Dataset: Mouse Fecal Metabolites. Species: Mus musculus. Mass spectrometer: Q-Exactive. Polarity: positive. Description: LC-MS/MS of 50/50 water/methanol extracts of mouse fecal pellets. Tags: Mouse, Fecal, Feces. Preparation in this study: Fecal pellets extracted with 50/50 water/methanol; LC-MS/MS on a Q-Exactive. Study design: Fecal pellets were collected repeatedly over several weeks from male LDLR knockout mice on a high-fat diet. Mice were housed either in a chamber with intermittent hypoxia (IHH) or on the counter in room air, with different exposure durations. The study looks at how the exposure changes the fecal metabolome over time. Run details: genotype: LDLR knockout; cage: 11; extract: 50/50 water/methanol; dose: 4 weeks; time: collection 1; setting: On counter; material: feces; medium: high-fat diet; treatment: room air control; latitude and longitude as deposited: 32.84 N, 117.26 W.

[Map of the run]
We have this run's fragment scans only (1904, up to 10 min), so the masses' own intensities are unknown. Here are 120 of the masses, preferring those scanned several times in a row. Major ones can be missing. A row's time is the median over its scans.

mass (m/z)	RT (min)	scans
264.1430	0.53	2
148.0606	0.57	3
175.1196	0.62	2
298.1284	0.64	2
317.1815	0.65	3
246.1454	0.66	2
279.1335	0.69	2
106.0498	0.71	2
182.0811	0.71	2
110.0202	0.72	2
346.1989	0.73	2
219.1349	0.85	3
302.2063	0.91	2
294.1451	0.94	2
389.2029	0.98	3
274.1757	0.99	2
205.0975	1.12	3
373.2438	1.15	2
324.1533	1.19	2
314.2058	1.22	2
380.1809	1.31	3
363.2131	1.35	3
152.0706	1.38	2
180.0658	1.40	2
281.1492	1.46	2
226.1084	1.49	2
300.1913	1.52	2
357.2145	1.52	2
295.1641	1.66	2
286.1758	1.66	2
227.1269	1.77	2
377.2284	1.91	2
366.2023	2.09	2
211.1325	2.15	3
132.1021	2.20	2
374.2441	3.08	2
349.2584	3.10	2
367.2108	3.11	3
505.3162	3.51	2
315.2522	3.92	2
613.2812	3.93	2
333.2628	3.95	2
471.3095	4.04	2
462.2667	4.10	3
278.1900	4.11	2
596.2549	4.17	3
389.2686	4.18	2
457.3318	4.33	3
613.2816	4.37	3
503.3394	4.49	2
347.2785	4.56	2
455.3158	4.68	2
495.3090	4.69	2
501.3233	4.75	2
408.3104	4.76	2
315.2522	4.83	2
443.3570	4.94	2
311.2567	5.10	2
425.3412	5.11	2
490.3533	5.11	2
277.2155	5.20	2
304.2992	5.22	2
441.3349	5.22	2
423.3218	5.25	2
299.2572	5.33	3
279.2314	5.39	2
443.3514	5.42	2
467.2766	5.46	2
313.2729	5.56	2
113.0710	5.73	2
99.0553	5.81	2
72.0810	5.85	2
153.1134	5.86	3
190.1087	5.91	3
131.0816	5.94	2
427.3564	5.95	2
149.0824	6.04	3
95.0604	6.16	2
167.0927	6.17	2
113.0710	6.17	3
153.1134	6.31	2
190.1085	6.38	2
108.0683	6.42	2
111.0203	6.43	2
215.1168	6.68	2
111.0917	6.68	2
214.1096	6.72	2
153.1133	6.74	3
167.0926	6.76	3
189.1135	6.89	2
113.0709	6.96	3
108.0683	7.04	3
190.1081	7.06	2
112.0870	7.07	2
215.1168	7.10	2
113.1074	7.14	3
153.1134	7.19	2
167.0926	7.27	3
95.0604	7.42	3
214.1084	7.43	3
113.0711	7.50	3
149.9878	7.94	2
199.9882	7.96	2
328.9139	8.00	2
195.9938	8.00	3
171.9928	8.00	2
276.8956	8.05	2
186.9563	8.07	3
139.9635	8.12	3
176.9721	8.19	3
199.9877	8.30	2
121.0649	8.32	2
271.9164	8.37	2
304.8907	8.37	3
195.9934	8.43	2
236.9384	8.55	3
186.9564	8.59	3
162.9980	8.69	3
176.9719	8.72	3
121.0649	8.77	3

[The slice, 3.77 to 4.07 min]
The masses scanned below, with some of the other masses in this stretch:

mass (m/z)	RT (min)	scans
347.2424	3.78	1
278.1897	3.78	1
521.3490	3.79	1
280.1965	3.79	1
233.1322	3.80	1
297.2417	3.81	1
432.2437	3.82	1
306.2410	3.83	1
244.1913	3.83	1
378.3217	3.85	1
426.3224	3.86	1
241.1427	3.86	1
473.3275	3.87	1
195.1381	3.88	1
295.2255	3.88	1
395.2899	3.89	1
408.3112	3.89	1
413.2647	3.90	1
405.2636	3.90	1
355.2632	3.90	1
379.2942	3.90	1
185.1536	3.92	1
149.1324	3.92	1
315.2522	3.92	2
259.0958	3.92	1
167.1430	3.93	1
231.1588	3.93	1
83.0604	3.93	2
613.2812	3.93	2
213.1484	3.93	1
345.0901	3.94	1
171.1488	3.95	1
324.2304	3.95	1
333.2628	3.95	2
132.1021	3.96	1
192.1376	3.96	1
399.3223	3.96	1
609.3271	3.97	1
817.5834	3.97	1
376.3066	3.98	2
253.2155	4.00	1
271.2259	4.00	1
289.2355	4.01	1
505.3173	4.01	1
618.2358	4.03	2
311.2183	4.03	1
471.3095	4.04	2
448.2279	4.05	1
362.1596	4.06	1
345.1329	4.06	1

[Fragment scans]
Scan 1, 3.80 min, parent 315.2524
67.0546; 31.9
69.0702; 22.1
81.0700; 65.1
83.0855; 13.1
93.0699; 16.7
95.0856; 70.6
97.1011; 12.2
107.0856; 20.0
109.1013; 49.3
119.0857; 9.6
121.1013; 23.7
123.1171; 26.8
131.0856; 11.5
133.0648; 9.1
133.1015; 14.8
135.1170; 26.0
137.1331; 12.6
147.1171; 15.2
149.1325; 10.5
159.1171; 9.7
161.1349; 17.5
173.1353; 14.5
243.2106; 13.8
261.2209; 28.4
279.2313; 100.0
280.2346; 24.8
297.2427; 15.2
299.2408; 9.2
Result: C18H35O4+; most likely C18H34O4 as [M+H]+. No structure assigned.
Assigned peaks:
- 297.2427 = C18H33O3+
- 279.2313 = C18H31O2+
- 261.2209 = C18H29O+
- 243.2106 = C18H27+
- 159.1171 = C12H15+
- 149.1325 = C11H17+
- 147.1171 = C11H15+
- 137.1331 = C10H17+
- 135.1170 = C10H15+
- 133.1015 = C10H13+
- 133.0648 = C9H9O+
- 131.0856 = C10H11+
- 123.1171 = C9H15+
- 121.1013 = C9H13+
- 119.0857 = C9H11+
- 109.1013 = C8H13+
- 107.0856 = C8H11+
- 97.1011 = C7H13+
- 95.0856 = C7H11+
- 93.0699 = C7H9+
- 83.0855 = C6H11+
- 81.0700 = C6H9+
- 69.0702 = C5H9+
- 67.0546 = C5H7+
Chance of each structure for C18H34O4 [M+H]+:
- 10% 18-hydroxy-(9,10)-epoxy-octadecanoate, O=C(O)CCCCCCCC1OC1CCCCCCCCO
- 90% none of these

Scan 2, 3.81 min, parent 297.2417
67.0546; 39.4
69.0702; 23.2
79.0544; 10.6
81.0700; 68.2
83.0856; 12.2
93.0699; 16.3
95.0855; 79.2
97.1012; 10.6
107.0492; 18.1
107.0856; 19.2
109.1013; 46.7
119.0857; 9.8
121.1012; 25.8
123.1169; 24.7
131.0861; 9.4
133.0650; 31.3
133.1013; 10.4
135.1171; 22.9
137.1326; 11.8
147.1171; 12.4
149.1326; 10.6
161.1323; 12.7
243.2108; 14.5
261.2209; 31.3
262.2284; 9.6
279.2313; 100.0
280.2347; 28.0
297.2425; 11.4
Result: The ion is C18H33O3+.
Assigned peaks:
- 297.2425 = C18H33O3+ (precursor)
- 279.2313 = C18H31O2+
- 261.2209 = C18H29O+
- 243.2108 = C18H27+
- 161.1323 = C12H17+
- 149.1326 = C11H17+
- 147.1171 = C11H15+
- 137.1326 = C10H17+
- 135.1171 = C10H15+
- 133.1013 = C10H13+
- 133.0650 = C9H9O+
- 131.0861 = C10H11+
- 123.1169 = C9H15+
- 121.1012 = C9H13+
- 119.0857 = C9H11+
- 109.1013 = C8H13+
- 107.0856 = C8H11+
- 107.0492 = C7H7O+
- 97.1012 = C7H13+
- 95.0855 = C7H11+
- 93.0699 = C7H9+
- 83.0856 = C6H11+
- 81.0700 = C6H9+
- 79.0544 = C6H7+
- 69.0702 = C5H9+
- 67.0546 = C5H7+

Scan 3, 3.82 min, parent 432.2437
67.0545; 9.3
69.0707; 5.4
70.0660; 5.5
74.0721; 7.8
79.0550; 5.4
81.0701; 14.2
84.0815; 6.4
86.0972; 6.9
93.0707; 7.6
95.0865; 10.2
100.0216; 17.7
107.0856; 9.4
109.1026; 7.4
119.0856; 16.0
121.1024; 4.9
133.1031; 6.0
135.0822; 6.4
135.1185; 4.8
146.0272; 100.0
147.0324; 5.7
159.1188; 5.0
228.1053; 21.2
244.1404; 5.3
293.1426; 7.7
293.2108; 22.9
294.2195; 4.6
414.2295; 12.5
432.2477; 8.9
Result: C21H38NO6S+; most likely C21H37NO6S as [M+H]+. No structure assigned. This scan alone may not settle the call.
Assigned peaks:
- 414.2295 = C21H36NO5S+
- 293.2108 = C18H29O3+
- 293.1426 = C13H25O5S+
- 228.1053 = C11H18NO2S+
- 159.1188 = C9H19S+
- 146.0272 = C5H8NO2S+
- 135.1185 = C10H15+
- 135.0822 = C9H11O+
- 133.1031 = C7H17S+
- 121.1024 = C9H13+
- 119.0856 = C9H11+
- 109.1026 = C8H13+
- 107.0856 = C8H11+
- 100.0216 = C4H6NS+
- 95.0865 = C7H11+
- 93.0707 = C7H9+
- 86.0972 = C5H12N+
- 84.0815 = C5H10N+
- 81.0701 = C6H9+
- 79.0550 = C6H7+
- 70.0660 = C4H8N+
- 69.0707 = C5H9+
- 67.0545 = C5H7+

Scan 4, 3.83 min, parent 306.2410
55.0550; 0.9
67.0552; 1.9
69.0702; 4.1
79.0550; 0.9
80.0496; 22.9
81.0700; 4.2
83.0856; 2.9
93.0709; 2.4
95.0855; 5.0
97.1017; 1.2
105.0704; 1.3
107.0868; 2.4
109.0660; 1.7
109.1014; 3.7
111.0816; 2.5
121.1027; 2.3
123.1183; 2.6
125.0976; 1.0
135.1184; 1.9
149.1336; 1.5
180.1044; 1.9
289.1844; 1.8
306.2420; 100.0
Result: The ion is C19H32NO2+.
Assigned peaks:
- 306.2420 = C19H32NO2+ (precursor)
- 149.1336 = C11H17+
- 135.1184 = C10H15+
- 125.0976 = C8H13O+
- 123.1183 = C9H15+
- 121.1027 = C9H13+
- 111.0816 = C7H11O+
- 109.1014 = C8H13+
- 109.0660 = C7H9O+
- 107.0868 = C8H11+
- 105.0704 = C8H9+
- 97.1017 = C7H13+
- 95.0855 = C7H11+
- 93.0709 = C7H9+
- 83.0856 = C6H11+
- 81.0700 = C6H9+
- 80.0496 = C5H6N+
- 79.0550 = C6H7+
- 69.0702 = C5H9+
- 67.0552 = C5H7+
- 55.0550 = C4H7+

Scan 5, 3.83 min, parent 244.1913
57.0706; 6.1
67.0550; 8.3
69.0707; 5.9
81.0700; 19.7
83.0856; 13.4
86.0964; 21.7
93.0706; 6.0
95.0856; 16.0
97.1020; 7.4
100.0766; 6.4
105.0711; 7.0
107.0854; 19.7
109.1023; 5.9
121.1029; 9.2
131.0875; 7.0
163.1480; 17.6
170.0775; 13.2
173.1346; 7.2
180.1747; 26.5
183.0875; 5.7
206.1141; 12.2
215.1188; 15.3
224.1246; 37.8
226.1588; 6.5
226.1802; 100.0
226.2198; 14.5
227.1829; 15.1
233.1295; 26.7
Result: C13H26NO3+; most likely C13H25NO3 as [M+H]+. No structure assigned.
Assigned peaks:
- 226.1802 = C13H24NO2+
- 180.1747 = C12H22N+
- 163.1480 = C12H19+
- 121.1029 = C9H13+
- 109.1023 = C8H13+
- 107.0854 = C8H11+
- 105.0711 = C8H9+
- 100.0766 = C5H10NO+
- 97.1020 = C7H13+
- 95.0856 = C7H11+
- 93.0706 = C7H9+
- 86.0964 = C5H12N+
- 83.0856 = C6H11+
- 81.0700 = C6H9+
- 69.0707 = C5H9+
- 67.0550 = C5H7+
- 57.0706 = C4H9+
Chance of each structure for C13H25NO3 [M+H]+:
- 11% 12-formamidododecanoic acid, O=CNCCCCCCCCCCCC(=O)O
- 89% none of these

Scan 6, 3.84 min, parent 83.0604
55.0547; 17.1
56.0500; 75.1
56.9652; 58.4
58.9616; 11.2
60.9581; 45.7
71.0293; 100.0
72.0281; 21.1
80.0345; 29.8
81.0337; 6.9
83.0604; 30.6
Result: The ion is C4H7N2+. This scan alone may not settle the call. Some main peaks are unassigned, so the spectrum may be mixed.

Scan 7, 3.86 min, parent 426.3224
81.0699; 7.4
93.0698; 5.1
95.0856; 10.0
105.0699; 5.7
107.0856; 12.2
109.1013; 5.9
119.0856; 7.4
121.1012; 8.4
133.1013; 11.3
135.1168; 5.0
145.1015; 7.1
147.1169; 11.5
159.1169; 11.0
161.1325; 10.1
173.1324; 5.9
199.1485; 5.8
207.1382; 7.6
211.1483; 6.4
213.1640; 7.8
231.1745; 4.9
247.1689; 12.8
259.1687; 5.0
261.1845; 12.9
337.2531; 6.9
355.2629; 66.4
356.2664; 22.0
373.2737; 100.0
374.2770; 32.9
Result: cholic acid, CC(CCC(=O)O)C1CCC2C3C(O)CC4CC(O)CCC4(C)C3CC(O)C12C or a close isomer (C24H40O5, [M+NH4]+). Likely class: Steroids and steroid derivatives.
Assigned peaks:
- 373.2737 = C24H37O3+
- 355.2629 = C24H35O2+
- 337.2531 = C24H33O+
- 231.1745 = C16H23O+
- 213.1640 = C16H21+
- 211.1483 = C16H19+
- 207.1382 = C13H19O2+
- 199.1485 = C15H19+
- 173.1324 = C13H17+
- 161.1325 = C12H17+
- 159.1169 = C12H15+
- 147.1169 = C11H15+
- 145.1015 = C11H13+
- 135.1168 = C10H15+
- 133.1013 = C10H13+
- 121.1012 = C9H13+
- 119.0856 = C9H11+
- 109.1013 = C8H13+
- 107.0856 = C8H11+
- 105.0699 = C8H9+
- 95.0856 = C7H11+
- 93.0698 = C7H9+
- 81.0699 = C6H9+
Chance of each structure for C24H40O5 [M+NH4]+:
- 44% cholic acid, CC(CCC(=O)O)C1CCC2C3C(O)CC4CC(O)CCC4(C)C3CC(O)C12C
- 10% Muricholic acid, CC(CCC(=O)O)C1CCC2C3C(O)C(O)C4CC(O)CCC4(C)C3CCC12C
- 7% CC(CCC(=O)O)C1C(O)CC2C3C(O)CC4CCCCC4(C)C3CC(O)C21C
- 5% CC(CCC(=O)O)C1CC(O)C2C3CCC4CC(O)CCC4(C)C3C(O)CC12C
- 4% 1,3,12-Trihydroxycholan-24-oic acid, CC(CCC(=O)O)C1CCC2C3CCC4CC(O)CC(O)C4(C)C3CC(O)C12C
- 30% none of these

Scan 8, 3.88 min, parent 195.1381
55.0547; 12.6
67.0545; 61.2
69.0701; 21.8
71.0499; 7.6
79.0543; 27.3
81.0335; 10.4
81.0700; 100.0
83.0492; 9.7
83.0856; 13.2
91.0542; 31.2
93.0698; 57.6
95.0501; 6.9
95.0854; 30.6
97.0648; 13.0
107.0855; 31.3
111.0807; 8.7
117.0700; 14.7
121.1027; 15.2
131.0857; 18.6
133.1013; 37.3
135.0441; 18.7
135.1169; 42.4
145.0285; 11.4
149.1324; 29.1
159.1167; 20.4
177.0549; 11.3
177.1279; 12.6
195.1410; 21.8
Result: The ion is C12H19O2+.
Assigned peaks:
- 177.1279 = C12H17O+
- 159.1167 = C12H15+
- 149.1324 = C11H17+
- 135.1169 = C10H15+
- 133.1013 = C10H13+
- 131.0857 = C10H11+
- 121.1027 = C9H13+
- 117.0700 = C9H9+
- 111.0807 = C7H11O+
- 107.0855 = C8H11+
- 97.0648 = C6H9O+
- 95.0854 = C7H11+
- 95.0501 = C6H7O+
- 93.0698 = C7H9+
- 91.0542 = C7H7+
- 83.0856 = C6H11+
- 83.0492 = C5H7O+
- 81.0700 = C6H9+
- 81.0335 = C5H5O+
- 79.0543 = C6H7+
- 71.0499 = C4H7O+
- 69.0701 = C5H9+
- 67.0545 = C5H7+
- 55.0547 = C4H7+

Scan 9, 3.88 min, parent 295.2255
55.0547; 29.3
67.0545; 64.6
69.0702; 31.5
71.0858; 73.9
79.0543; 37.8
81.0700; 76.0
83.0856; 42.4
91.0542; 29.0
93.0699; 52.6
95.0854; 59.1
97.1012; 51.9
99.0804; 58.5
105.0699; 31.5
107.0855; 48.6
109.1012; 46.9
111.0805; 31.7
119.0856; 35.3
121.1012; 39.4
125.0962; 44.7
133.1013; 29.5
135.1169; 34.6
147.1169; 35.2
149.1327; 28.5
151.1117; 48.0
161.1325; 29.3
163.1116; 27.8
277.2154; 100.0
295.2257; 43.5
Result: The ion is C18H31O3+.
Assigned peaks:
- 295.2257 = C18H31O3+ (precursor)
- 277.2154 = C18H29O2+
- 163.1116 = C11H15O+
- 161.1325 = C12H17+
- 151.1117 = C10H15O+
- 149.1327 = C11H17+
- 147.1169 = C11H15+
- 135.1169 = C10H15+
- 133.1013 = C10H13+
- 125.0962 = C8H13O+
- 121.1012 = C9H13+
- 119.0856 = C9H11+
- 111.0805 = C7H11O+
- 109.1012 = C8H13+
- 107.0855 = C8H11+
- 105.0699 = C8H9+
- 99.0804 = C6H11O+
- 97.1012 = C7H13+
- 95.0854 = C7H11+
- 93.0699 = C7H9+
- 91.0542 = C7H7+
- 83.0856 = C6H11+
- 81.0700 = C6H9+
- 79.0543 = C6H7+
- 71.0858 = C5H11+
- 69.0702 = C5H9+
- 67.0545 = C5H7+
- 55.0547 = C4H7+

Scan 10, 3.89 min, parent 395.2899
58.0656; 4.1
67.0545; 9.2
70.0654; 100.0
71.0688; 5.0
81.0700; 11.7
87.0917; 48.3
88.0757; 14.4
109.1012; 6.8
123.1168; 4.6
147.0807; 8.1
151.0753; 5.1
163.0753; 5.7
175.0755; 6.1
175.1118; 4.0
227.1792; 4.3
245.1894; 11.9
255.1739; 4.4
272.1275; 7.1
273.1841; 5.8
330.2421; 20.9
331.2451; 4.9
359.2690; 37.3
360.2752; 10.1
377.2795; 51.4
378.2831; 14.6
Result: C22H39N2O4+; most likely C22H38N2O4 as [M+H]+. No structure assigned.
Assigned peaks:
- 377.2795 = C22H37N2O3+
- 359.2690 = C22H35N2O2+
- 330.2421 = C21H32NO2+
- 245.1894 = C17H25O+
- 175.1118 = C12H15O+
- 175.0755 = C11H11O2+
- 163.0753 = C10H11O2+
- 151.0753 = C9H11O2+
- 147.0807 = C10H11O+
- 123.1168 = C9H15+
- 109.1012 = C8H13+
- 88.0757 = C4H10NO+
- 87.0917 = C4H11N2+
- 81.0700 = C6H9+
- 70.0654 = C4H8N+
- 67.0545 = C5H7+
- 58.0656 = C3H8N+

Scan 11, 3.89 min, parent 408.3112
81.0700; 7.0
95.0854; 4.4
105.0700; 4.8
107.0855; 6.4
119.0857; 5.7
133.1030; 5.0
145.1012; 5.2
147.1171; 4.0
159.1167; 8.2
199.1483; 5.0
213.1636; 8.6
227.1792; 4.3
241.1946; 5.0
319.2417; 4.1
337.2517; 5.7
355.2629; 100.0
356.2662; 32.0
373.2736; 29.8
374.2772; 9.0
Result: Tentatively 7alpha-hydroxy-3-oxo-5beta-cholan-24-oate, CC(CCC(=O)O)C1CCC2C3C(O)CC4CC(=O)CCC4(C)C3CCC12C or a related isomer (C24H38O4, [M+NH4]+). Likely class: Steroids and steroid derivatives.
Assigned peaks:
- 373.2736 = C24H37O3+
- 355.2629 = C24H35O2+
- 337.2517 = C24H33O+
- 319.2417 = C24H31+
- 213.1636 = C16H21+
- 199.1483 = C15H19+
- 159.1167 = C12H15+
- 147.1171 = C11H15+
- 145.1012 = C11H13+
- 119.0857 = C9H11+
- 107.0855 = C8H11+
- 105.0700 = C8H9+
- 95.0854 = C7H11+
- 81.0700 = C6H9+

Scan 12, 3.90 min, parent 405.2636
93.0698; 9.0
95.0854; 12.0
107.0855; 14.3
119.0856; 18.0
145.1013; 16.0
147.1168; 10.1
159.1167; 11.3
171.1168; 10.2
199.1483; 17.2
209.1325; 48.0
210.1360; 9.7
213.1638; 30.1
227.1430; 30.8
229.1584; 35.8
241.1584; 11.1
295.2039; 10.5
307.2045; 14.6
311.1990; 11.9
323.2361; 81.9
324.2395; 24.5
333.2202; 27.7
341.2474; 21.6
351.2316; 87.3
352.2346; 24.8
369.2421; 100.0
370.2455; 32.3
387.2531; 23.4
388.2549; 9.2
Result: C24H37O5+; most likely C24H36O5 as [M+H]+. No structure assigned. Likely class: Steroids and steroid derivatives.
Assigned peaks:
- 387.2531 = C24H35O4+
- 369.2421 = C24H33O3+
- 351.2316 = C24H31O2+
- 341.2474 = C23H33O2+
- 333.2202 = C24H29O+
- 323.2361 = C23H31O+
- 311.1990 = C21H27O2+
- 307.2045 = C22H27O+
- 295.2039 = C21H27O+
- 241.1584 = C17H21O+
- 229.1584 = C16H21O+
- 227.1430 = C16H19O+
- 213.1638 = C16H21+
- 209.1325 = C16H17+
- 199.1483 = C15H19+
- 171.1168 = C13H15+
- 159.1167 = C12H15+
- 147.1168 = C11H15+
- 145.1013 = C11H13+
- 119.0856 = C9H11+
- 107.0855 = C8H11+
- 95.0854 = C7H11+
- 93.0698 = C7H9+
Chance of each structure for C24H36O5 [M+H]+:
- 10% 7beta-hydroxy-3,12-dioxo-5beta-cholan-24-oate, CC(CCC(=O)O)C1CCC2C3C(O)CC4CC(=O)CCC4(C)C3CC(=O)C12C
- 90% none of these

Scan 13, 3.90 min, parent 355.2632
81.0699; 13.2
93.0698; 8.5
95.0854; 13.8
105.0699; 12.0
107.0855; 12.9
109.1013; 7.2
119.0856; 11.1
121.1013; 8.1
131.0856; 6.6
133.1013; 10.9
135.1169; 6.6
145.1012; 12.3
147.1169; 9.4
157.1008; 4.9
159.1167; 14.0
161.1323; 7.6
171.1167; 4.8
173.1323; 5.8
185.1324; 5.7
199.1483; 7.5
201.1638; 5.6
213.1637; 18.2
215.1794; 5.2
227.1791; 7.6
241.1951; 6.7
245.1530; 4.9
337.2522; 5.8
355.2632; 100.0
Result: Comes out with scan 11, and together they fit one molecule, C24H38O4, as [M+NH4]+ there and [M+H-2H2O]+ here. The ion is then C24H35O2+.
Assigned peaks:
- 355.2632 = C24H35O2+ (precursor)
- 337.2522 = C24H33O+
- 245.1530 = C16H21O2+
- 241.1951 = C18H25+
- 227.1791 = C17H23+
- 215.1794 = C16H23+
- 213.1637 = C16H21+
- 201.1638 = C15H21+
- 199.1483 = C15H19+
- 185.1324 = C14H17+
- 173.1323 = C13H17+
- 171.1167 = C13H15+
- 161.1323 = C12H17+
- 159.1167 = C12H15+
- 157.1008 = C12H13+
- 147.1169 = C11H15+
- 145.1012 = C11H13+
- 135.1169 = C10H15+
- 133.1013 = C10H13+
- 131.0856 = C10H11+
- 121.1013 = C9H13+
- 119.0856 = C9H11+
- 109.1013 = C8H13+
- 107.0855 = C8H11+
- 105.0699 = C8H9+
- 95.0854 = C7H11+
- 93.0698 = C7H9+
- 81.0699 = C6H9+

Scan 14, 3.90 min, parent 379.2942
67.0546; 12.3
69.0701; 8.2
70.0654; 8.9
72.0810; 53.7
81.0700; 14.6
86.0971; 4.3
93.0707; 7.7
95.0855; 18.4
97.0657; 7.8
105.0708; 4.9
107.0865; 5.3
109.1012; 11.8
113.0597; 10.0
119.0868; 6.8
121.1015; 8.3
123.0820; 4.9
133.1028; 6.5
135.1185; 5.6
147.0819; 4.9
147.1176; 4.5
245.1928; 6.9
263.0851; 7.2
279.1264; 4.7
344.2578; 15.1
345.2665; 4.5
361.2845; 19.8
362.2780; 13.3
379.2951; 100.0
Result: Best ion formula, uncertain: C22H39N2O3+.
Assigned peaks:
- 379.2951 = C22H39N2O3+ (precursor)
- 361.2845 = C22H37N2O2+
- 344.2578 = C22H34NO2+
- 147.1176 = C11H15+
- 147.0819 = C10H11O+
- 135.1185 = C10H15+
- 133.1028 = C10H13+
- 123.0820 = C8H11O+
- 121.1015 = C9H13+
- 119.0868 = C9H11+
- 113.0597 = C6H9O2+
- 109.1012 = C8H13+
- 107.0865 = C8H11+
- 105.0708 = C8H9+
- 97.0657 = C6H9O+
- 95.0855 = C7H11+
- 93.0707 = C7H9+
- 86.0971 = C5H12N+
- 81.0700 = C6H9+
- 72.0810 = C4H10N+
- 70.0654 = C4H8N+
- 69.0701 = C5H9+
- 67.0546 = C5H7+

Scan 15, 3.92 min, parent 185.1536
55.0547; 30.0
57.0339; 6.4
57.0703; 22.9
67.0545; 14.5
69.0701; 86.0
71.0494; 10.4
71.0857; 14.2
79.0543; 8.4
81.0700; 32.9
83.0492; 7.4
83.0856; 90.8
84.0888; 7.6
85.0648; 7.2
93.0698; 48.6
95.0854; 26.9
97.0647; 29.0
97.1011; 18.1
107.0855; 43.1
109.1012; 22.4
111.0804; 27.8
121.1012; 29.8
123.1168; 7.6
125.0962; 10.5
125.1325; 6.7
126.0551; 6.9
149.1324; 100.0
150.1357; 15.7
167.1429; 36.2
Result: The ion is C11H21O2+.
Assigned peaks:
- 167.1429 = C11H19O+
- 149.1324 = C11H17+
- 125.1325 = C9H17+
- 125.0962 = C8H13O+
- 123.1168 = C9H15+
- 121.1012 = C9H13+
- 111.0804 = C7H11O+
- 109.1012 = C8H13+
- 107.0855 = C8H11+
- 97.1011 = C7H13+
- 97.0647 = C6H9O+
- 95.0854 = C7H11+
- 93.0698 = C7H9+
- 85.0648 = C5H9O+
- 83.0856 = C6H11+
- 83.0492 = C5H7O+
- 81.0700 = C6H9+
- 79.0543 = C6H7+
- 71.0857 = C5H11+
- 71.0494 = C4H7O+
- 69.0701 = C5H9+
- 67.0545 = C5H7+
- 57.0703 = C4H9+
- 57.0339 = C3H5O+
- 55.0547 = C4H7+

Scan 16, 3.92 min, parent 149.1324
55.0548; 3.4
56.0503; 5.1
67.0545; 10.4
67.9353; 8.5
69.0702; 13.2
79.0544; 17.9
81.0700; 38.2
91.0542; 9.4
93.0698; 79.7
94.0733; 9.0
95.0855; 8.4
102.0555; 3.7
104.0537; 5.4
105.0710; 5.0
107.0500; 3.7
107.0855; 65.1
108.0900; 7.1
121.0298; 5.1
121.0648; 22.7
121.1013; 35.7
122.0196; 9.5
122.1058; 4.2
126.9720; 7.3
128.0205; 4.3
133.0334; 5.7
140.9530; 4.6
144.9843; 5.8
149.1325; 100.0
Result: The ion is C11H17+. May be an in-source fragment.
Assigned peaks:
- 149.1325 = C11H17+ (precursor)
- 121.1013 = C9H13+
- 107.0855 = C8H11+
- 105.0710 = C8H9+
- 95.0855 = C7H11+
- 93.0698 = C7H9+
- 91.0542 = C7H7+
- 81.0700 = C6H9+
- 79.0544 = C6H7+
- 69.0702 = C5H9+
- 67.0545 = C5H7+
- 55.0548 = C4H7+

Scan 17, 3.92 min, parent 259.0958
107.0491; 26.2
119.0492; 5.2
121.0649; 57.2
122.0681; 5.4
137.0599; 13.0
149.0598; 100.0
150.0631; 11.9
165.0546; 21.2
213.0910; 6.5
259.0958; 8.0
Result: [M+H]+ of C15H14O4: O-Desmethylangolensin, CC(C(=O)c1ccc(O)cc1O)c1ccc(O)cc1. Likely class: Stilbenes.
Assigned peaks:
- 259.0958 = C15H15O4+ (precursor)
- 213.0910 = C14H13O2+
- 165.0546 = C9H9O3+ (piece *C(C)C(=O)c1ccc(O)cc1O)
- 149.0598 = C9H9O2+ (piece *C(=O)C(C)c1ccc(O)cc1)
- 137.0599 = C8H9O2+
- 121.0649 = C8H9O+ (piece *C(C)c1ccc(O)cc1)
- 119.0492 = C8H7O+
- 107.0491 = C7H7O+
Chance of each structure for C15H14O4 [M+H]+:
- 96% O-Desmethylangolensin, CC(C(=O)c1ccc(O)cc1O)c1ccc(O)cc1
- 4% none of these

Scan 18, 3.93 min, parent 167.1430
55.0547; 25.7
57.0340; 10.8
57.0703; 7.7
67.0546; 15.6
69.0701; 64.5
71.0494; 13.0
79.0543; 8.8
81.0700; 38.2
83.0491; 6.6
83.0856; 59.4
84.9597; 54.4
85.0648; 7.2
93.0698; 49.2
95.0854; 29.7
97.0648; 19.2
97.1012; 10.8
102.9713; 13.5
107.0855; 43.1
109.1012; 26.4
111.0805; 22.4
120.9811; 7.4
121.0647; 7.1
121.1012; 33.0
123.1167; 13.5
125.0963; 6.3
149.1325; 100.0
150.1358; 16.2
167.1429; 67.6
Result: The ion is C11H19O+.
Assigned peaks:
- 167.1429 = C11H19O+ (precursor)
- 149.1325 = C11H17+
- 125.0963 = C8H13O+
- 123.1167 = C9H15+
- 121.1012 = C9H13+
- 111.0805 = C7H11O+
- 109.1012 = C8H13+
- 107.0855 = C8H11+
- 97.1012 = C7H13+
- 97.0648 = C6H9O+
- 95.0854 = C7H11+
- 93.0698 = C7H9+
- 85.0648 = C5H9O+
- 83.0856 = C6H11+
- 83.0491 = C5H7O+
- 81.0700 = C6H9+
- 79.0543 = C6H7+
- 71.0494 = C4H7O+
- 69.0701 = C5H9+
- 67.0546 = C5H7+
- 57.0703 = C4H9+
- 57.0340 = C3H5O+
- 55.0547 = C4H7+

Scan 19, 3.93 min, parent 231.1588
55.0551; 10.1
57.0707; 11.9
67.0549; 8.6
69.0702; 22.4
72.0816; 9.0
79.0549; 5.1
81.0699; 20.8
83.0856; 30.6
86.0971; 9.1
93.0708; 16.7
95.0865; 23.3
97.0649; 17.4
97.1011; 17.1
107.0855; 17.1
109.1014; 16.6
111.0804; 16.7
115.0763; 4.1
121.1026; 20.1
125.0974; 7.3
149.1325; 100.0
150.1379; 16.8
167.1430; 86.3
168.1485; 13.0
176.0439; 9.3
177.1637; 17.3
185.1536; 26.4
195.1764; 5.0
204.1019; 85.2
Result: C12H23O4+; most likely C12H22O4 as [M+H]+. No structure assigned. Likely class: Fatty Acyls.
Assigned peaks:
- 185.1536 = C11H21O2+
- 167.1430 = C11H19O+
- 149.1325 = C11H17+
- 125.0974 = C8H13O+
- 121.1026 = C9H13+
- 115.0763 = C6H11O2+
- 111.0804 = C7H11O+
- 109.1014 = C8H13+
- 107.0855 = C8H11+
- 97.1011 = C7H13+
- 97.0649 = C6H9O+
- 95.0865 = C7H11+
- 93.0708 = C7H9+
- 83.0856 = C6H11+
- 81.0699 = C6H9+
- 79.0549 = C6H7+
- 69.0702 = C5H9+
- 67.0549 = C5H7+
- 57.0707 = C4H9+
- 55.0551 = C4H7+
Chance of each structure for C12H22O4 [M+H]+:
- 39% Dodecanedioic acid, O=C(O)CCCCCCCCCCC(=O)O
- 61% none of these

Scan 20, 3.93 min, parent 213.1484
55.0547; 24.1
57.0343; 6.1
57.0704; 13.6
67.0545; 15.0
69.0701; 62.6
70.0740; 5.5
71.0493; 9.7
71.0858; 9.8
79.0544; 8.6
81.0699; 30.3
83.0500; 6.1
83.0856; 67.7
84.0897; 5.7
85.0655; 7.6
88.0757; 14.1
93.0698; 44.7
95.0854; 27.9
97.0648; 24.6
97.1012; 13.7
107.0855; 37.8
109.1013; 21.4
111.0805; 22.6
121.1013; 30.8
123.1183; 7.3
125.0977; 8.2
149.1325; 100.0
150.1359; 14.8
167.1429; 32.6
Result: Appears at about the same time as scan 19, and together they fit one molecule, C12H22O4, as [M+H]+ there and [M+H-H2O]+ here. The ion is then C12H21O3+.
Assigned peaks:
- 167.1429 = C11H19O+
- 149.1325 = C11H17+
- 125.0977 = C8H13O+
- 123.1183 = C9H15+
- 121.1013 = C9H13+
- 111.0805 = C7H11O+
- 109.1013 = C8H13+
- 107.0855 = C8H11+
- 97.1012 = C7H13+
- 97.0648 = C6H9O+
- 95.0854 = C7H11+
- 93.0698 = C7H9+
- 85.0655 = C5H9O+
- 83.0856 = C6H11+
- 83.0500 = C5H7O+
- 81.0699 = C6H9+
- 79.0544 = C6H7+
- 71.0858 = C5H11+
- 71.0493 = C4H7O+
- 69.0701 = C5H9+
- 67.0545 = C5H7+
- 57.0704 = C4H9+
- 57.0343 = C3H5O+
- 55.0547 = C4H7+

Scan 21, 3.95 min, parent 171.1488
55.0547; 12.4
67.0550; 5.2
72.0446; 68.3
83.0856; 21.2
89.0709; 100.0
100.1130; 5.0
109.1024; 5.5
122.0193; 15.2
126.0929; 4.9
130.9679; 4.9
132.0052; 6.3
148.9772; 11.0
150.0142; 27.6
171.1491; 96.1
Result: Tentatively 3-Cyclohexyl-1,1-dimethylurea, CN(C)C(=O)NC1CCCCC1 (C9H18N2O, [M+H]+).
Assigned peaks:
- 171.1491 = C9H19N2O+ (precursor)
- 126.0929 = C7H12NO+
- 109.1024 = C8H13+
- 100.1130 = C6H14N+
- 89.0709 = C3H9N2O+
- 83.0856 = C6H11+
- 72.0446 = C3H6NO+
- 67.0550 = C5H7+
- 55.0547 = C4H7+
Chance of each structure for C9H18N2O [M+H]+:
- 62% 3-Cyclohexyl-1,1-dimethylurea, CN(C)C(=O)NC1CCCCC1
- 38% none of these

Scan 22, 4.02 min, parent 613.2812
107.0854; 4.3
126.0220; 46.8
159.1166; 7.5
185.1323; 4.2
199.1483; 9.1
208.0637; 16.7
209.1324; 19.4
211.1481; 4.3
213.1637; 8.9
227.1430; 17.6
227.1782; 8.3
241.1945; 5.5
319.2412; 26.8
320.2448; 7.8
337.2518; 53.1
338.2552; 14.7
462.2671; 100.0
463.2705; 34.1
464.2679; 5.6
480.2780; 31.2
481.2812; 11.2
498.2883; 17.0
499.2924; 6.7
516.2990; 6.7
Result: Tentatively 3-Sulfocholyltaurine, CC(CCC(=O)NCCS(=O)(=O)O)C1CCC2C3C(O)CC4CC(OS(=O)(=O)O)CCC4(C)C3CC(O)C12C or a related isomer (C26H45NO10S2, [M+NH4]+). Likely class: Steroids and steroid derivatives.
Assigned peaks:
- 516.2990 = C26H46NO7S+
- 498.2883 = C23H48NO6S2+
- 241.1945 = C18H25+
- 227.1782 = C17H23+
- 227.1430 = C16H19O+
- 213.1637 = C16H21+
- 211.1481 = C16H19+
- 208.0637 = C7H14NO4S+
- 199.1483 = C15H19+
- 185.1323 = C14H17+
- 159.1166 = C12H15+
- 126.0220 = C2H8NO3S+
- 107.0854 = C8H11+
Chance of each structure for C26H45NO10S2 [M+NH4]+:
- 28% 3-Sulfocholyltaurine, CC(CCC(=O)NCCS(=O)(=O)O)C1CCC2C3C(O)CC4CC(OS(=O)(=O)O)CCC4(C)C3CC(O)C12C
- 14% CC(CCC(=O)NCCS(=O)(=O)O)C1CCC2C3C(OS(=O)(=O)O)CC4CC(O)CCC4(C)C3CC(O)C12C
- 3% CC(CCC(=O)NCCS(=O)(=O)O)C1CCC2C3C(O)CC4CC(O)CCC4(C)C3CC(OS(=O)(=O)O)C12C (in silico)
- 55% none of these

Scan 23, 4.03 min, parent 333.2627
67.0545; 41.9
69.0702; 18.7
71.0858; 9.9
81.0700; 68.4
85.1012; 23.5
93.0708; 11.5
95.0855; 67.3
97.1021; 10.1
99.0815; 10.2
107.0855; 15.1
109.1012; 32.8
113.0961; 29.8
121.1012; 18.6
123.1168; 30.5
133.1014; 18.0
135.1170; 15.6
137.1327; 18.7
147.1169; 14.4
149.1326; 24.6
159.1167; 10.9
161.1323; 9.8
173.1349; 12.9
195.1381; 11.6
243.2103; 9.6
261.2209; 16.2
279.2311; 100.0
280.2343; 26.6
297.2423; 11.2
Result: C18H37O5+; most likely C18H36O5 as [M+H]+. No structure assigned. Likely class: Fatty Acyls.
Assigned peaks:
- 297.2423 = C18H33O3+
- 279.2311 = C18H31O2+
- 261.2209 = C18H29O+
- 243.2103 = C18H27+
- 161.1323 = C12H17+
- 159.1167 = C12H15+
- 149.1326 = C11H17+
- 147.1169 = C11H15+
- 137.1327 = C10H17+
- 135.1170 = C10H15+
- 133.1014 = C10H13+
- 123.1168 = C9H15+
- 121.1012 = C9H13+
- 113.0961 = C7H13O+
- 109.1012 = C8H13+
- 107.0855 = C8H11+
- 99.0815 = C6H11O+
- 97.1021 = C7H13+
- 95.0855 = C7H11+
- 93.0708 = C7H9+
- 85.1012 = C6H13+
- 81.0700 = C6H9+
- 71.0858 = C5H11+
- 69.0702 = C5H9+
- 67.0545 = C5H7+
Chance of each structure for C18H36O5 [M+H]+:
- 5% CCCCCC(O)C(O)CC(O)CCCCCCCCC(=O)O (in silico)
- 4% 9,10,13-trihydroxystearic acid, CCCCCC(O)CCC(O)C(O)CCCCCCCC(=O)O
- 3% 9,12,13-trihydroxyoctadecanoic acid, CCCCCC(O)C(O)CCC(O)CCCCCCCC(=O)O (in silico)
- 88% none of these

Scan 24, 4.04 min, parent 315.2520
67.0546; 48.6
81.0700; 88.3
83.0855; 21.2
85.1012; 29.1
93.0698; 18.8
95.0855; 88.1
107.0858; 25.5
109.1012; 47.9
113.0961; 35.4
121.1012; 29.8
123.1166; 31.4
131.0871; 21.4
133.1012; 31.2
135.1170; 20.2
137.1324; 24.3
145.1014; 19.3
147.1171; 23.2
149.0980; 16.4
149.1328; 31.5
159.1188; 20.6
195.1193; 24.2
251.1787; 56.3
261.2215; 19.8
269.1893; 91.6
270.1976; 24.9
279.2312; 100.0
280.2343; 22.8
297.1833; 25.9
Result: The ion is C18H35O4+.
Assigned peaks:
- 279.2312 = C18H31O2+
- 261.2215 = C18H29O+
- 149.1328 = C11H17+
- 147.1171 = C11H15+
- 145.1014 = C11H13+
- 137.1324 = C10H17+
- 135.1170 = C10H15+
- 133.1012 = C10H13+
- 131.0871 = C10H11+
- 123.1166 = C9H15+
- 121.1012 = C9H13+
- 113.0961 = C7H13O+
- 109.1012 = C8H13+
- 107.0858 = C8H11+
- 95.0855 = C7H11+
- 93.0698 = C7H9+
- 85.1012 = C6H13+
- 83.0855 = C6H11+
- 81.0700 = C6H9+
- 67.0546 = C5H7+

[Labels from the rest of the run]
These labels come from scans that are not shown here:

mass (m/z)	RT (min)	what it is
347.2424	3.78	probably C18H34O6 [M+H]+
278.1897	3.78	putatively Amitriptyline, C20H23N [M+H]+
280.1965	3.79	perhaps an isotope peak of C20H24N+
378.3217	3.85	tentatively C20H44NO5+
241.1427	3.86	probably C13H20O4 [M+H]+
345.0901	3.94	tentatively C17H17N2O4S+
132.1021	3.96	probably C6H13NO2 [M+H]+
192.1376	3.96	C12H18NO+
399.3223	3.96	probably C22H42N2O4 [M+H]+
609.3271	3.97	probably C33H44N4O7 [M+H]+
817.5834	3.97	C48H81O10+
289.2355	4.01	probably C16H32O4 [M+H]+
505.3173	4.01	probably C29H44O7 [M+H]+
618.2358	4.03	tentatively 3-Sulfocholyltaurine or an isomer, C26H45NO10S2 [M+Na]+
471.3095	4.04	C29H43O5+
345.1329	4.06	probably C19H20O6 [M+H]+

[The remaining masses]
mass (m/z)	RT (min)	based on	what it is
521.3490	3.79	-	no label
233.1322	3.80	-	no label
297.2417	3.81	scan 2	C18H33O3+
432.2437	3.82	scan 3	probably C21H37NO6S [M+H]+
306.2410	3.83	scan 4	C19H32NO2+
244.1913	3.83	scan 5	probably C13H25NO3 [M+H]+
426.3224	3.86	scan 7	cholic acid or an isomer, C24H40O5 [M+NH4]+
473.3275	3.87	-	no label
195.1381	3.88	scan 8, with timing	probably [M+H-2H2O]+ of the molecule that gives 231.1588 (C12H22O4)
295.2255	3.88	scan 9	C18H31O3+
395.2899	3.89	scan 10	probably C22H38N2O4 [M+H]+
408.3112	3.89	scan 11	tentatively 7alpha-hydroxy-3-oxo-5beta-cholan-24-oate or an isomer, C24H38O4 [M+NH4]+
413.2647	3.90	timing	probably [M+Na]+ of the molecule that gives 408.3112 (tentatively 7alpha-hydroxy-3-oxo-5beta-cholan-24-oate or an isomer)
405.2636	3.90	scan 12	probably C24H36O5 [M+H]+
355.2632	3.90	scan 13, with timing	probably [M+H-2H2O]+ of the molecule that gives 408.3112 (tentatively 7alpha-hydroxy-3-oxo-5beta-cholan-24-oate or an isomer)
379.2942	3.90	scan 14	tentatively C22H39N2O3+
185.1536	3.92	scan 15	C11H21O2+
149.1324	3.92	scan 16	C11H17+
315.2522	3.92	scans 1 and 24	probably C18H34O4 [M+H]+
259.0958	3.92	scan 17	O-Desmethylangolensin, C15H14O4 [M+H]+
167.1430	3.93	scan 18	C11H19O+
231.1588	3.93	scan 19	probably C12H22O4 [M+H]+
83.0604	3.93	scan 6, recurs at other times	probably C4H7N2+ (the spectrum may be mixed) (perhaps background, or a peak's tail)
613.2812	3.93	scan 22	tentatively 3-Sulfocholyltaurine or an isomer, C26H45NO10S2 [M+NH4]+
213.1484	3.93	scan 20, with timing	probably [M+H-H2O]+ of the molecule that gives 231.1588 (C12H22O4)
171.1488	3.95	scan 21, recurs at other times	tentatively 3-Cyclohexyl-1,1-dimethylurea, C9H18N2O [M+H]+ (perhaps background, or a peak's tail)
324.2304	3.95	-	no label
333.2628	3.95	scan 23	probably C18H36O5 [M+H]+
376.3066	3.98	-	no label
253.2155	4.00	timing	probably [M+H-2H2O]+ of the molecule that gives 289.2355 (C16H32O4)
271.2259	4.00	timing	probably [M+H-H2O]+ of the molecule that gives 289.2355 (C16H32O4)
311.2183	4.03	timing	probably [M+Na]+ of the molecule that gives 289.2355 (C16H32O4)
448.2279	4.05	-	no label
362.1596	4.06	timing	probably [M+NH4]+ of the molecule that gives 345.1329 (C19H20O6)

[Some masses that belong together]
- At 3.89 min, 3 masses probably come from one molecule, tentatively 7alpha-hydroxy-3-oxo-5beta-cholan-24-oate or an isomer (C24H38O4): 408.3112 [M+NH4]+, 413.2647 [M+Na]+ and 355.2632 [M+H-2H2O]+.
- At 3.93 min, 3 masses probably come from one molecule, C12H22O4: 231.1588 [M+H]+, 213.1484 [M+H-H2O]+ and 195.1381 [M+H-2H2O]+.
- At 4.01 min, 4 masses probably come from one molecule, C16H32O4: 289.2355 [M+H]+, 311.2183 [M+Na]+, 271.2259 [M+H-H2O]+ and 253.2155 [M+H-2H2O]+.
- At 4.06 min, 2 masses probably come from one molecule, C19H20O6: 345.1329 [M+H]+ and 362.1596 [M+NH4]+.